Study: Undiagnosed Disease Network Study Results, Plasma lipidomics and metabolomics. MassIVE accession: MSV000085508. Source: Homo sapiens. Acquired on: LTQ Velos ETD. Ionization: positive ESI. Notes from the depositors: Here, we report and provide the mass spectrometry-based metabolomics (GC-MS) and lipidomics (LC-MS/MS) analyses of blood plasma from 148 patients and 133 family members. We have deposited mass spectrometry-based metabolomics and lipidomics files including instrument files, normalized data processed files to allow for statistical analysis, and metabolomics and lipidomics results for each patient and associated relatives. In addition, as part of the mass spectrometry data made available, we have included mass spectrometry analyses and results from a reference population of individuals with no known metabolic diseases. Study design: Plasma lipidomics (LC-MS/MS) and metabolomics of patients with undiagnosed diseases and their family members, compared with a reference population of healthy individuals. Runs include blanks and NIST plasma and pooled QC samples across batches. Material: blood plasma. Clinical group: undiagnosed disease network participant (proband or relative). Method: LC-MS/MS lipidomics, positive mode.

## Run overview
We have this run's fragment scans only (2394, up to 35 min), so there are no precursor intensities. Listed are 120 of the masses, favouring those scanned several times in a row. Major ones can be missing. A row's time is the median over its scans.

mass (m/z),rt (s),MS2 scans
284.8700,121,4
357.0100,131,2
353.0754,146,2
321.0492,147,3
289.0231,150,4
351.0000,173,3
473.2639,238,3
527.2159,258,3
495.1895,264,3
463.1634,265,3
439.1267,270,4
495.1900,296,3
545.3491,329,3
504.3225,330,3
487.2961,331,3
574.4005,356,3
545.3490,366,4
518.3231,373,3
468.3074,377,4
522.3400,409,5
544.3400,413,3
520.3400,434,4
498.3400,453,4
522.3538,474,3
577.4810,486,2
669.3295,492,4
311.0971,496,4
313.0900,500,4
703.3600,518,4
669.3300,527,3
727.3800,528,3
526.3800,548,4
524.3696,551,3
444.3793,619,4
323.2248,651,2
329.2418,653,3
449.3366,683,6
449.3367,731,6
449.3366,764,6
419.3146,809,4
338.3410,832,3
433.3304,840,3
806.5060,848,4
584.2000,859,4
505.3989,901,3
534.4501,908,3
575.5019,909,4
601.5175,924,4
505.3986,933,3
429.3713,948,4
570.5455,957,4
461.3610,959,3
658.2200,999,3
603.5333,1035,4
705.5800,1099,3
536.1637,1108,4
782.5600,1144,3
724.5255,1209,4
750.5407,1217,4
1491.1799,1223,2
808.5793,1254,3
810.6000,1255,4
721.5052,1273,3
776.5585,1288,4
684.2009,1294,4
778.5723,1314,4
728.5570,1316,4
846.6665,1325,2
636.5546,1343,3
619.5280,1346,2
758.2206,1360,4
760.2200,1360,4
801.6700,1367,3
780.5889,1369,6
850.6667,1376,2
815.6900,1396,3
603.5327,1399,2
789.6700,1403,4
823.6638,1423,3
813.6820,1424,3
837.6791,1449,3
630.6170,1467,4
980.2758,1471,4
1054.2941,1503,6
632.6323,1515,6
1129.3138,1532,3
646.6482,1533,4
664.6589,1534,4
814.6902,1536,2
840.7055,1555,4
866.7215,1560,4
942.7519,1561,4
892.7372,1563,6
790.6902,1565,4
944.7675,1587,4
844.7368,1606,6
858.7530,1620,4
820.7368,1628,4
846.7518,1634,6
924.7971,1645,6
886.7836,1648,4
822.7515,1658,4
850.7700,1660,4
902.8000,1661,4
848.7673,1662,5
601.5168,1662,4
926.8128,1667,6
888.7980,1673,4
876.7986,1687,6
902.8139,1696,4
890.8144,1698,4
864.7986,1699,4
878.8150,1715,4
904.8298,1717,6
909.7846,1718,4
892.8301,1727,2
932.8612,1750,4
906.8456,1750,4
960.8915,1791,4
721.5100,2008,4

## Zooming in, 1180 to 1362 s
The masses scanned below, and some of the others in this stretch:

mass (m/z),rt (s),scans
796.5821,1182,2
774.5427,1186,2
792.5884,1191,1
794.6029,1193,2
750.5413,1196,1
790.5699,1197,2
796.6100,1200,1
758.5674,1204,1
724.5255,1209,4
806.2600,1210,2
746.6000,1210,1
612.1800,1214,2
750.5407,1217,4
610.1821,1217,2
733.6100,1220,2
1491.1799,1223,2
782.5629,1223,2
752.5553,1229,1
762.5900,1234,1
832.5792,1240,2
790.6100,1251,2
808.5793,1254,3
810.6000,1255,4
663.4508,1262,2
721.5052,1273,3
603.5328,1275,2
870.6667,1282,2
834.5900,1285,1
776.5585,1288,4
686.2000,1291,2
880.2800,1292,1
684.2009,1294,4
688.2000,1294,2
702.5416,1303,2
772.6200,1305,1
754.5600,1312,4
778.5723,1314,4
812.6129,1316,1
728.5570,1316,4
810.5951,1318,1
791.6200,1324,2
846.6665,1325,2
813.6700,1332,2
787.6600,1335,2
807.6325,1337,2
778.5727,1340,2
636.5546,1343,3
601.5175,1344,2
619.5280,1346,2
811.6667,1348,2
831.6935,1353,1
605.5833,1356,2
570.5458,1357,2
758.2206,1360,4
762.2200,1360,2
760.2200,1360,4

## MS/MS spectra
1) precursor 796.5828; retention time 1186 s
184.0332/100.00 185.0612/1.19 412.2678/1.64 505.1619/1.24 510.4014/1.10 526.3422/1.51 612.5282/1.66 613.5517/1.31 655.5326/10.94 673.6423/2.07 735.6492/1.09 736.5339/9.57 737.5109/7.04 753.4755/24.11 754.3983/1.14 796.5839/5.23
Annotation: Best ion formula, uncertain: C45H83NO8P+.

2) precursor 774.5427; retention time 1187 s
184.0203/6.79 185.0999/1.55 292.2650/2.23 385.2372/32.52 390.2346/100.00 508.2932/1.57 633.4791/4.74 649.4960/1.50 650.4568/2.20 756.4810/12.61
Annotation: The ion is C45H77NO7P+. Confidence 0.96. Class: Glycerophospholipids. A better scan would help confirm this.
Peak formulas, by exact mass: 385.2372 C24H33O4+

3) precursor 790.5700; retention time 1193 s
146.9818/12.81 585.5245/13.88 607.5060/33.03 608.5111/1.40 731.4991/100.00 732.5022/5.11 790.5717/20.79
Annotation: Ion C44H82NNaO7P+, likely [M+Na]+ of C44H82NO7P; structure open. Confidence 0.77.
Peak formulas, by exact mass: 790.5717 precursor; 731.4991 C41H73NaO7P+ (C3H9N lost); 585.5245 C39H69O3+; 146.9818 C2H5NaO4P+

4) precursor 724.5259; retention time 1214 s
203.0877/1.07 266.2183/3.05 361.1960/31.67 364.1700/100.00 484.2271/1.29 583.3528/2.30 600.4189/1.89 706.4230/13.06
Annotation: Best ion formula, uncertain: C41H75NO7P+.

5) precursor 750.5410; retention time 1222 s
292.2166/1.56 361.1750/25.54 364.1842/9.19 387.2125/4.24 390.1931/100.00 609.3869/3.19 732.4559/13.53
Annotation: Best ion formula, uncertain: C43H77NO7P+. A better scan would help confirm this.

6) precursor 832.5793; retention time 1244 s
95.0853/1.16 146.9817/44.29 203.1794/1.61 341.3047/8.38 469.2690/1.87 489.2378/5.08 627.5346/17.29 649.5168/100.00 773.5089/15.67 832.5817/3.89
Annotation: A weak lead: PC 38:4, C46H84NO8P, [M+Na]+. Confidence 0.50.
Peak formulas, by exact mass: 832.5817 precursor; 773.5089 C43H75NaO8P+ (C3H9N lost); 627.5346 C41H71O4+; 489.2378 C25H39NaO6P+; 341.3047 C21H41O3+; 146.9817 C2H5NaO4P+

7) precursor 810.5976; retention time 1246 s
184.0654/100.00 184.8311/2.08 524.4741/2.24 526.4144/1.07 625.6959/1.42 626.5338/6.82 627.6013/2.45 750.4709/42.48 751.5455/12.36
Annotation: Best ion formula, uncertain: C46H85NO8P+. Confidence 0.83.

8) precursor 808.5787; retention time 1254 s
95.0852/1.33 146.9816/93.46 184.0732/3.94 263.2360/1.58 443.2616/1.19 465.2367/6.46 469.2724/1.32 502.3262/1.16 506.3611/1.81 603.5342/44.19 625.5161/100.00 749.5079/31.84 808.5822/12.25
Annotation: Best ion formula, uncertain: C44H84NNaO8P+. Confidence 0.64. Class: Glycerophospholipids.
Peak formulas, by exact mass: 808.5822 precursor; 749.5079 C41H75NaO8P+ (C3H9N lost); 465.2367 C23H39NaO6P+; 146.9816 C2H5NaO4P+

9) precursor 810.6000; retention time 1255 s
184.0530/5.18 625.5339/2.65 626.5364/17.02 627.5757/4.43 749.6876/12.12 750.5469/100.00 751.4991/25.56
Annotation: Best ion formula, uncertain: C46H85NO8P+.

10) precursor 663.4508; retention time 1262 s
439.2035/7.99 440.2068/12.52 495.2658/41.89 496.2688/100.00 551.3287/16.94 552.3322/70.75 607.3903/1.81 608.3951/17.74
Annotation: Likely Tris(2,4-di-tert-butylphenyl)phosphate, CC(C)(C)c1ccc(OP(=O)(Oc2ccc(C(C)(C)C)cc2C(C)(C)C)Oc2ccc(C(C)(C)C)cc2C(C)(C)C)c(C(C)(C)C)c1 (C42H63O4P, [M+H]+).

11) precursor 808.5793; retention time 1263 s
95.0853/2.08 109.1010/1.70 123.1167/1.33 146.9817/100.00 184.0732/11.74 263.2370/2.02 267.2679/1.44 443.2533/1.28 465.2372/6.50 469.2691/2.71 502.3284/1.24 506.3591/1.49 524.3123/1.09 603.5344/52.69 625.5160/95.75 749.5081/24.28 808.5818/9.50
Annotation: Ion C44H84NNaO8P+, likely [M+Na]+ of C44H84NO8P; structure open. Confidence 0.70.
Peak formulas, by exact mass: 808.5818 precursor; 749.5081 C41H75NaO8P+ (C3H9N lost); 465.2372 C23H39NaO6P+; 146.9817 C2H5NaO4P+

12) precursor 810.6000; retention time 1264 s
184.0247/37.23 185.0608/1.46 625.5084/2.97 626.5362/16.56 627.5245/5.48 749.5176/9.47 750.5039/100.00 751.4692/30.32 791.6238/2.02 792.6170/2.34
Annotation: Best ion formula, uncertain: C46H85NO8P+. A better scan would help confirm this. Some main peaks are unassigned, so the spectrum may be mixed.

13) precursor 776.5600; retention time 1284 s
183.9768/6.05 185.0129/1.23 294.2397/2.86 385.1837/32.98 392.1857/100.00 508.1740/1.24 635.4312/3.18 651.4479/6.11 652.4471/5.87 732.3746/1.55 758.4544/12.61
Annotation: The ion is C45H79NO7P+. Confidence 0.97. Class: Glycerophospholipids. A better scan would help confirm this.
Peak formulas, by exact mass: 392.1857 C24H26NO4+

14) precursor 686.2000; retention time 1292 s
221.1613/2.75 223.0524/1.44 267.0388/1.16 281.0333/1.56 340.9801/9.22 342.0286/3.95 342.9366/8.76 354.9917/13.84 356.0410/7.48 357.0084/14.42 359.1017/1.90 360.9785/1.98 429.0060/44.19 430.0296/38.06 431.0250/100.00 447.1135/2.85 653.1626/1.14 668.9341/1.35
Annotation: Reads as siloxane background ion. A better scan would help confirm this. Confidence 0.93.

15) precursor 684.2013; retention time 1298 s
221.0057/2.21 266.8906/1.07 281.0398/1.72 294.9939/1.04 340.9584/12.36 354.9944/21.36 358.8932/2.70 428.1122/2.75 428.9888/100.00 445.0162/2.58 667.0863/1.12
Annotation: Reads as siloxane background ion. A better scan would help confirm this. Confidence 0.93.

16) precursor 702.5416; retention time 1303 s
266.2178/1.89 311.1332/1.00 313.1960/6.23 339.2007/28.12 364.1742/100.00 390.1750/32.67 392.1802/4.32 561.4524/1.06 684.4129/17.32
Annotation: Best ion formula, uncertain: C39H77NO7P+. A better scan would help confirm this.

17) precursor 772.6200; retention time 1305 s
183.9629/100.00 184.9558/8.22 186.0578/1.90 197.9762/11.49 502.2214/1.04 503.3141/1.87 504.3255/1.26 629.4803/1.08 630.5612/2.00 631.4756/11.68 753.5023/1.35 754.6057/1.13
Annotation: Best ion formula, uncertain: C44H87NO7P+.

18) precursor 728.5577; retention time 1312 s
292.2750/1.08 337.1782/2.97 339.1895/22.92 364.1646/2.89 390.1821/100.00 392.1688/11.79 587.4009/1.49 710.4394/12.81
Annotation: The ion is C41H79NO7P+. A better scan would help confirm this.

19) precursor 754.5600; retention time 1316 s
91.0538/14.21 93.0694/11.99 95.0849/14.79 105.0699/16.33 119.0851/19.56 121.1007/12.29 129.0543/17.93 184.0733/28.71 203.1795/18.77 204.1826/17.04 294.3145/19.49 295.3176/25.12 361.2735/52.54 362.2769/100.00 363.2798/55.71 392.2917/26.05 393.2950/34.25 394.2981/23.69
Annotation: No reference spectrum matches. No formula scored well. Small ions: 129.0543 C6H9O3+, 121.1007 C9H13+, 119.0851 C9H11+, 105.0699 C8H9+, 95.0849 C7H11+, 93.0694 C7H9+, 91.0538 C7H7+.

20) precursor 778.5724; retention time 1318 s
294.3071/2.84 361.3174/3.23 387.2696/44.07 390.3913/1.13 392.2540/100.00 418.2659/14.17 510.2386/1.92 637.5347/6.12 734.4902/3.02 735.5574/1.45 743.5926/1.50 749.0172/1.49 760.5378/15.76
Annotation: Best ion formula, uncertain: C45H81NO7P+. A better scan would help confirm this. Confidence 0.87.
Peak formulas, by exact mass: 760.5378 C45H77O7P+•; 392.2540 C19H39NO5P+; 387.2696 C28H35O+

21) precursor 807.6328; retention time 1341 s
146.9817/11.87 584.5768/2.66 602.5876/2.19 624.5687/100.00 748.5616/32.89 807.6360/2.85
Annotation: A weak lead: SM 40:2;O2, C45H89N2O6P, [M+Na]+. Confidence 0.51.
Peak formulas, by exact mass: 807.6360 precursor; 748.5616 C42H80NNaO6P+ (C3H9N lost); 146.9817 C2H5NaO4P+

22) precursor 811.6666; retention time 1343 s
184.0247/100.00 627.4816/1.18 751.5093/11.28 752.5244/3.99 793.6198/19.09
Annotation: Best ion formula, uncertain: C47H92N2O6P+.

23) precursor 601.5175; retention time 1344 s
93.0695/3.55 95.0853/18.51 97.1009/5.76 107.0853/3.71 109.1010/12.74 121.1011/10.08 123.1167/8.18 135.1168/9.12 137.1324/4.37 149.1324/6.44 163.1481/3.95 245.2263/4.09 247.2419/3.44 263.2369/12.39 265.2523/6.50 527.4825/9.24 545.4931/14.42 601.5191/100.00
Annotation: Best ion formula, uncertain: C39H69O4+. Confidence 0.85.
Peak formulas, by exact mass: 601.5191 precursor; 545.4931 C36H65O3+ (C3H4O lost); 527.4825 C36H63O2+ (C3H6O2 lost); 265.2523 C18H33O+; 263.2369 C18H31O+; 247.2419 C18H31+; 245.2263 C18H29+; 163.1481 C12H19+; 149.1324 C11H17+; 137.1324 C10H17+; 135.1168 C10H15+; 123.1167 C9H15+; 121.1011 C9H13+; 109.1010 C8H13+; 107.0853 C8H11+; 97.1009 C7H13+; 95.0853 C7H11+; 93.0695 C7H9+

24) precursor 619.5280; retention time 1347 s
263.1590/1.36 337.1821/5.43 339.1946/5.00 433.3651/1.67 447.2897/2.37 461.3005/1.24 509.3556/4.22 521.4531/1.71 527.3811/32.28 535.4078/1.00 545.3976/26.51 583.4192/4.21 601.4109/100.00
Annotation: The ion is C39H71O5+. A better scan would help confirm this. Some main peaks are unassigned, so the spectrum may be mixed.

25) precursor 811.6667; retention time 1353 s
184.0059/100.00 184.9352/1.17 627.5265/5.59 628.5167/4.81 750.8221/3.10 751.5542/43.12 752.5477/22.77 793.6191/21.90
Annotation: Best ion formula, uncertain: C47H92N2O6P+. A better scan would help confirm this.

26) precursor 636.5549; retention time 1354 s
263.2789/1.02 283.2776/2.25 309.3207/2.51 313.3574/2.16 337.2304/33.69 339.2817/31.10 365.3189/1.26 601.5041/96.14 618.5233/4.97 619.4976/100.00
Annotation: Best ion formula, uncertain: C39H74NO5+. A better scan would help confirm this. Some main peaks are unassigned, so the spectrum may be mixed.

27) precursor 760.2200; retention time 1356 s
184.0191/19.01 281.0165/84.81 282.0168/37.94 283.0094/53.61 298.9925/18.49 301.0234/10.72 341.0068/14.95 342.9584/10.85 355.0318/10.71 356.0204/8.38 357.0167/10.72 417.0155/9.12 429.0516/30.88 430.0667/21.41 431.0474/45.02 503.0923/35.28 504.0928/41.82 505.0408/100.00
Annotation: Reads as siloxane background ion. A better scan would help confirm this. Confidence 0.93.

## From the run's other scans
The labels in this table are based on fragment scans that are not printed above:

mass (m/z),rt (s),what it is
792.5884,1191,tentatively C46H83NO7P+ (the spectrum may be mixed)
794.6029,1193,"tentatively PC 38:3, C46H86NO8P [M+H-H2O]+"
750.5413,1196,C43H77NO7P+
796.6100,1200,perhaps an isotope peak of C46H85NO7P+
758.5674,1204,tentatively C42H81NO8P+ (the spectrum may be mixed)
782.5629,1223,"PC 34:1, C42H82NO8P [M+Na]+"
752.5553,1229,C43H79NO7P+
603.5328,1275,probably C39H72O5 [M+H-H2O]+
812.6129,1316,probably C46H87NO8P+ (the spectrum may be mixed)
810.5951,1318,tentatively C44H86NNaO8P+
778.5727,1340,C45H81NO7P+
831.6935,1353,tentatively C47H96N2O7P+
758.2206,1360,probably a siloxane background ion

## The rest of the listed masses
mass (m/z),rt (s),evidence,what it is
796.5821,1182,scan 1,tentatively C45H83NO8P+
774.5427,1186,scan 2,probably C45H77NO7P+
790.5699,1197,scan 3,probably C44H82NO7P [M+Na]+
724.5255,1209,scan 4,tentatively C41H75NO7P+
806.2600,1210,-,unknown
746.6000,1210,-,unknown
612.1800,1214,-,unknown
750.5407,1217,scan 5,tentatively C43H77NO7P+
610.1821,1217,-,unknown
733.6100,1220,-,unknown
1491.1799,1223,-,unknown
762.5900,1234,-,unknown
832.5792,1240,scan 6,"tentatively PC 38:4, C46H84NO8P [M+Na]+"
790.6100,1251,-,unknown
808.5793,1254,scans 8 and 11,probably C44H84NO8P [M+Na]+
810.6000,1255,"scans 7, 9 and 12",tentatively C46H85NO8P+
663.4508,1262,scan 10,"likely Tris(2,4-di-tert-butylphenyl)phosphate, C42H63O4P [M+H]+, usually a lab contaminant"
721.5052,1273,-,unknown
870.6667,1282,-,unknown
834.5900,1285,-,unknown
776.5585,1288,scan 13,probably C45H79NO7P+
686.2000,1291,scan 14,probably a siloxane background ion
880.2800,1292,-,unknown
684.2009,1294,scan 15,probably a siloxane background ion
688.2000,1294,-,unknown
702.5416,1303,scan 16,tentatively C39H77NO7P+
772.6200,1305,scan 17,tentatively C44H87NO7P+
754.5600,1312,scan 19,unknown
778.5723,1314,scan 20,tentatively C45H81NO7P+
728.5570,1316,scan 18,probably C41H79NO7P+
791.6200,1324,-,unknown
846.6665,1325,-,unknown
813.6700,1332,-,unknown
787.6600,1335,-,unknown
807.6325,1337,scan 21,"tentatively SM 40:2;O2, C45H89N2O6P [M+Na]+"
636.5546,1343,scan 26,tentatively C39H74NO5+ (the spectrum may be mixed)
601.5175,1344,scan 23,tentatively C39H69O4+
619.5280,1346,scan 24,probably C39H71O5+ (the spectrum may be mixed)
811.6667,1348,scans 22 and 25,tentatively C47H92N2O6P+
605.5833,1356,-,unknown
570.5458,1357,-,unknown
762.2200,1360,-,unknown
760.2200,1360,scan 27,probably a siloxane background ion